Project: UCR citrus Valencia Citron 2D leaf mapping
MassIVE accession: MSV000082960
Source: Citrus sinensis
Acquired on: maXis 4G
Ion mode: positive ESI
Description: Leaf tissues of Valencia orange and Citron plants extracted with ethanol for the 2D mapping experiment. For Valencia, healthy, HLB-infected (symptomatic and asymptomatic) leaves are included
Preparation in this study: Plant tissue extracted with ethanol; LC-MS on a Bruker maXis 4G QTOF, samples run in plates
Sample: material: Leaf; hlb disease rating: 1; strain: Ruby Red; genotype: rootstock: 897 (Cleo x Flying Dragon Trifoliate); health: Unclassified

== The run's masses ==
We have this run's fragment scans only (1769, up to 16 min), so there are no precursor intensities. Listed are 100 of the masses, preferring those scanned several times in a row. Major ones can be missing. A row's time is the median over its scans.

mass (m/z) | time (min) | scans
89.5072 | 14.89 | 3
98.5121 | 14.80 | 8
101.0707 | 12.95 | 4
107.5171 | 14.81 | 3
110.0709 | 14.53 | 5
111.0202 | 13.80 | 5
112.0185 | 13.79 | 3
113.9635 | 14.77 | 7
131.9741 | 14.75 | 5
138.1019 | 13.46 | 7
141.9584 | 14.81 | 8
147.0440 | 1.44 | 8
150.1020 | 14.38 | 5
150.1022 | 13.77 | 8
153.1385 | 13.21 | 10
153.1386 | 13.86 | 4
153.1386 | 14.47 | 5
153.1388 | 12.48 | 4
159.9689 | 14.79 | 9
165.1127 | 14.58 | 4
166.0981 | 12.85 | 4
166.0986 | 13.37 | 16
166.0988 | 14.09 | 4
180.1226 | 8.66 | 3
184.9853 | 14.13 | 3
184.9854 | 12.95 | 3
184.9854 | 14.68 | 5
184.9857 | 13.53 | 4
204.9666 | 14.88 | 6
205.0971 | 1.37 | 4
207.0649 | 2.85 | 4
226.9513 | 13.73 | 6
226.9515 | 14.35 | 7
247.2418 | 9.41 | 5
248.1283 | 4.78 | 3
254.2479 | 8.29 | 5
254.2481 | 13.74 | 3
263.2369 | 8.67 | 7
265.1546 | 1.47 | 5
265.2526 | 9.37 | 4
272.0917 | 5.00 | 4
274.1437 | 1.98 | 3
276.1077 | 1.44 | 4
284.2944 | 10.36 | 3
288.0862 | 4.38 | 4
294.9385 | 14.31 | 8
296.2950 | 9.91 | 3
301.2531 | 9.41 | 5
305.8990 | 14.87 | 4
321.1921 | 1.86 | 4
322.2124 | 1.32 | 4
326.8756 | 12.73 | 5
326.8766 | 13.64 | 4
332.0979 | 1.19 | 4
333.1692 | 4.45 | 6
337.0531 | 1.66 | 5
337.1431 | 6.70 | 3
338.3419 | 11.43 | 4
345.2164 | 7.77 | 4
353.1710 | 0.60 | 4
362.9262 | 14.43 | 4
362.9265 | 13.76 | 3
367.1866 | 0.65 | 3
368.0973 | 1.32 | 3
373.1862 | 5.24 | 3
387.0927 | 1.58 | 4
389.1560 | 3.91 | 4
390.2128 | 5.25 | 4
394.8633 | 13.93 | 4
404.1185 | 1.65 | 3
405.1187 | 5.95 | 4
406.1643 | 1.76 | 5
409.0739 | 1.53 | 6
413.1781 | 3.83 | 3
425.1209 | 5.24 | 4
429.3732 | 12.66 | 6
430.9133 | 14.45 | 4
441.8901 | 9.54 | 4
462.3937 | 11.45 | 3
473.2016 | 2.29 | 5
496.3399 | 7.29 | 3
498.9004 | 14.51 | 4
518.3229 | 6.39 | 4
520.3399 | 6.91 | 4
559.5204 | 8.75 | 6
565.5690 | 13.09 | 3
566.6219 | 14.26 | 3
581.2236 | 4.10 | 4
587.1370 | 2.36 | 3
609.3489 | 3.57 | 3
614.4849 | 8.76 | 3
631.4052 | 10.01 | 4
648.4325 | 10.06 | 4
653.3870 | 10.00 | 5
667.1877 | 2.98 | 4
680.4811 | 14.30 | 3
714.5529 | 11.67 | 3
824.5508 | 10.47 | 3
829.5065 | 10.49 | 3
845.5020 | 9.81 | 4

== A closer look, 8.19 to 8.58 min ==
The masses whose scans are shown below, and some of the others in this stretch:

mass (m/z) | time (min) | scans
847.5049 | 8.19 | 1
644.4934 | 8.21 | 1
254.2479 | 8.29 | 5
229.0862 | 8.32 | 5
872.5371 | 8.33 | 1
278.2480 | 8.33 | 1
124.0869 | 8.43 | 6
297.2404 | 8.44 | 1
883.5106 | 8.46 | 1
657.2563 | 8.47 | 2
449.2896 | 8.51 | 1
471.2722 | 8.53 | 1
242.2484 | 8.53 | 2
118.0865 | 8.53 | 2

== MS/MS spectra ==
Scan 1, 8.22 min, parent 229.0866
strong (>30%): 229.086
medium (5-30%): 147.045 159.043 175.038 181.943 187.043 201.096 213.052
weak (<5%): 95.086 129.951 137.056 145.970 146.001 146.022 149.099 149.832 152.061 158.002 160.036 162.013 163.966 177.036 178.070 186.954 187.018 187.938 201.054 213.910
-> Composition C14H13O3+; not identified further.

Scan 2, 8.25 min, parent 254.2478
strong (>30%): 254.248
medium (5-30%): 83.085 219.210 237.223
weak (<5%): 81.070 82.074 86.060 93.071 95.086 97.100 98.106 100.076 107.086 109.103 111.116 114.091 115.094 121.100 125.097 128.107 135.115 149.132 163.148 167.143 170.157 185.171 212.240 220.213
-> Likely formula C16H31NO ([M+H]+, ion C16H32NO+). Class: Fatty Acyls.
Peaks:
  m/z 81.070 C6H9+
  m/z 83.085 C6H11+
  m/z 86.060 C4H8NO+
  m/z 93.071 C7H9+
  m/z 95.086 C7H11+
  m/z 97.100 C7H13+
  m/z 100.076 C5H10NO+
  m/z 107.086 C8H11+
  m/z 111.116 C8H15+
  m/z 114.091 C6H12NO+
  m/z 121.100 C9H13+
  m/z 128.107 C7H14NO+
  m/z 135.115 C10H15+
  m/z 167.143 C11H19O+ (C5H13N lost)
  m/z 219.210 C16H27+ (H2O + NH3 lost)
  m/z 237.223 C16H29O+ (NH3 lost)
  m/z 254.248 precursor

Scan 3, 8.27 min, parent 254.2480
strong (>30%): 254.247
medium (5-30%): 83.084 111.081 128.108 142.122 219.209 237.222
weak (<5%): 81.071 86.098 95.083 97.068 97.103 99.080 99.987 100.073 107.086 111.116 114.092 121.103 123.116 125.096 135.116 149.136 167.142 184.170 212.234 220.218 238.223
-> A weak lead: FA 16:1 amide, C16H31NO, [M+H]+.
Peaks:
  m/z 81.071 C6H9+
  m/z 83.084 C6H11+
  m/z 99.080 C6H11O+
  m/z 107.086 C8H11+
  m/z 111.081 C7H11O+
  m/z 111.116 C8H15+
  m/z 114.092 C6H12NO+
  m/z 123.116 C9H15+
  m/z 125.096 C8H13O+
  m/z 128.108 C7H14NO+
  m/z 135.116 C10H15+
  m/z 142.122 C8H16NO+
  m/z 167.142 C11H19O+ (C5H13N lost)
  m/z 184.170 C11H22NO+ (C5H10 lost)
  m/z 219.209 C16H27+ (H2O + NH3 lost)
  m/z 237.222 C16H29O+ (NH3 lost)
  m/z 254.247 precursor

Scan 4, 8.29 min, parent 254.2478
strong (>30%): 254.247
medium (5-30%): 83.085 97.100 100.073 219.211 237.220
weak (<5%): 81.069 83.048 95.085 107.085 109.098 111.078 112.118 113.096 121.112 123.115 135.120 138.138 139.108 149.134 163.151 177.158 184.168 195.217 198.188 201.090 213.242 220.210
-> A weak lead: FA 16:1 amide, C16H31NO, [M+H]+.

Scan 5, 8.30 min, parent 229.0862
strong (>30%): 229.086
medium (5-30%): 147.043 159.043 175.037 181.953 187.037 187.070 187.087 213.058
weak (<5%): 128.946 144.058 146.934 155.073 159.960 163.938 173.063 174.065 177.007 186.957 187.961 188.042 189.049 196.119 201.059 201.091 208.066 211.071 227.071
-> Likely formula C14H12O3 ([M+H]+, ion C14H13O3+).

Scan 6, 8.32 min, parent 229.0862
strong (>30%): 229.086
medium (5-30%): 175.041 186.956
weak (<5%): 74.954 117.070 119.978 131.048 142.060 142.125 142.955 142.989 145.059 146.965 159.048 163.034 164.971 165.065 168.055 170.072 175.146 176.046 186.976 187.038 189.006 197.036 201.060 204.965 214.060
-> Best ion formula, uncertain: C14H13O3+.

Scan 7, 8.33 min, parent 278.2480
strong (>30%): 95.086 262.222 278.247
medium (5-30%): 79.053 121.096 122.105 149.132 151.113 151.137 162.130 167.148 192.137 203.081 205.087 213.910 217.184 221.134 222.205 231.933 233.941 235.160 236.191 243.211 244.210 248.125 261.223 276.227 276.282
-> Best ion formula, uncertain: C18H32NO+.

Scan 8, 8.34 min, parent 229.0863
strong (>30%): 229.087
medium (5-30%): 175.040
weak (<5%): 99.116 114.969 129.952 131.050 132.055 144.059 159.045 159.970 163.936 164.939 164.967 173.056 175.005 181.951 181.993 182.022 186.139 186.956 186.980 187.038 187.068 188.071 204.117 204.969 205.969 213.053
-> Best ion formula, uncertain: C14H13O3+.

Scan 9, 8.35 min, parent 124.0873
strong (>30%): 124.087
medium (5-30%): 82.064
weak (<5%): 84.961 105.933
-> Likely formula C6H9N3 ([M+H]+, ion C6H10N3+).

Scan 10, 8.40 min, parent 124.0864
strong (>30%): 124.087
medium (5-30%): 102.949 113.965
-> Best ion formula, uncertain: C6H10N3+. A better scan would help confirm this.

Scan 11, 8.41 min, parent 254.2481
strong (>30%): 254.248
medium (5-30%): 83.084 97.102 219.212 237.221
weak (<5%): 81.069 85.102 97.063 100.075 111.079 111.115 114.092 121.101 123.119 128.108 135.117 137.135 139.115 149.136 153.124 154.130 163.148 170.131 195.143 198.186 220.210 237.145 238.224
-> A weak lead: FA 16:1 amide, C16H31NO, [M+H]+.
Peaks:
  m/z 81.069 C6H9+
  m/z 83.084 C6H11+
  m/z 85.102 C6H13+
  m/z 97.063 C6H9O+
  m/z 97.102 C7H13+
  m/z 100.075 C5H10NO+
  m/z 111.079 C7H11O+
  m/z 114.092 C6H12NO+
  m/z 121.101 C9H13+
  m/z 135.117 C10H15+
  m/z 198.186 C12H24NO+ (C4H8 lost)
  m/z 219.212 C16H27+ (H2O + NH3 lost)
  m/z 237.221 C16H29O+ (NH3 lost)
  m/z 254.248 precursor

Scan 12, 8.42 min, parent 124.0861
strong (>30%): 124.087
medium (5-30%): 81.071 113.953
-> Best ion formula, uncertain: C6H10N3+. A better scan would help confirm this.

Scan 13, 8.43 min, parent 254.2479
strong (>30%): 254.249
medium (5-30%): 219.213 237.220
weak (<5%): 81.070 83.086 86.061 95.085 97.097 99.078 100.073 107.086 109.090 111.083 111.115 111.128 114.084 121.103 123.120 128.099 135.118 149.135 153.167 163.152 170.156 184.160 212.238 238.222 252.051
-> Composition C16H32NO+; not identified further.

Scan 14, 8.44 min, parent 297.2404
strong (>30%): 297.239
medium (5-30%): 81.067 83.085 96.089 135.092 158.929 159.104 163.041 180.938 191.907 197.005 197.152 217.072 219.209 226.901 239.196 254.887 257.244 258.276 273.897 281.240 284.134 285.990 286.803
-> Best ion formula, uncertain: C18H33O3+. A better scan would help confirm this.

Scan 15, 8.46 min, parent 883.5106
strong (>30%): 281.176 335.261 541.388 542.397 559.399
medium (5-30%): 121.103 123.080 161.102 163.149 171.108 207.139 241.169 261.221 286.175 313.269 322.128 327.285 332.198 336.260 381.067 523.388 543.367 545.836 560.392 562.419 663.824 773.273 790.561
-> Best ion formula, uncertain: C46H75O16+. A better scan would help confirm this.
Peaks:
  m/z 123.080 C8H11O+
  m/z 163.149 C12H19+
  m/z 207.139 C13H19O2+
  m/z 261.221 C18H29O+
  m/z 281.176 C16H25O4+
  m/z 541.388 C34H53O5+
  m/z 543.367 C33H51O6+
  m/z 559.399 C34H55O6+

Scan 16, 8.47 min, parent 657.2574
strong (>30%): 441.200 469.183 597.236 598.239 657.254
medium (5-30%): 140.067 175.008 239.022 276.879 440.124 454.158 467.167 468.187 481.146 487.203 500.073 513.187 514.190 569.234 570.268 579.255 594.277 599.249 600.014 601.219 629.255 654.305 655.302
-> Losses from the precursor: C2H4O2 to 597.236. Formula: undetermined. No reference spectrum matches.

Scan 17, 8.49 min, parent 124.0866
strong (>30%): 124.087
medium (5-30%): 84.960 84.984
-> Composition C6H10N3+; not identified further. A better scan would help confirm this.

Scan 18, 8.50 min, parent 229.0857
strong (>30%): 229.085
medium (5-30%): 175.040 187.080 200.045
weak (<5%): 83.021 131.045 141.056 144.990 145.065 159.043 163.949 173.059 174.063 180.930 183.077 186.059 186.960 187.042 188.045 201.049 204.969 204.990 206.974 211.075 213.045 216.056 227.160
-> Likely formula C14H12O3 ([M+H]+, ion C14H13O3+).

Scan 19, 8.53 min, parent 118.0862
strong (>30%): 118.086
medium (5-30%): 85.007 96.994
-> Best ion formula, uncertain: C5H12NO2+. A better scan would help confirm this.

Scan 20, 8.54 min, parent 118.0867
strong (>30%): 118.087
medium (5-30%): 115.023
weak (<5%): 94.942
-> Best ion formula, uncertain: C5H12NO2+.

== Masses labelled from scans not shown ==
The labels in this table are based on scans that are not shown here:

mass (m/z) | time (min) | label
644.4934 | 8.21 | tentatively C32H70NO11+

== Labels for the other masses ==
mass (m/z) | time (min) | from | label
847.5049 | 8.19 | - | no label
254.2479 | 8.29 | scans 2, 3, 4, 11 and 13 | tentatively FA 16:1 amide, C16H31NO [M+H]+, usually a lab contaminant
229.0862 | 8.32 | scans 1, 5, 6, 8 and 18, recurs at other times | probably C14H12O3 [M+H]+ (perhaps background, or a peak's tail)
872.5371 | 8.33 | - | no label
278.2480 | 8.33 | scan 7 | tentatively C18H32NO+
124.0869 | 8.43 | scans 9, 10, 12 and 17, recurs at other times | probably C6H9N3 [M+H]+ (perhaps background, or a peak's tail)
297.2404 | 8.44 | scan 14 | tentatively C18H33O3+
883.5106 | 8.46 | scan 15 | tentatively C46H75O16+
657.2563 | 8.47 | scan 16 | no label
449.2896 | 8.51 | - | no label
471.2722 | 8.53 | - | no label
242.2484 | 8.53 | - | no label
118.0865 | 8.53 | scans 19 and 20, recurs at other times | tentatively C5H12NO2+ (perhaps background, or a peak's tail)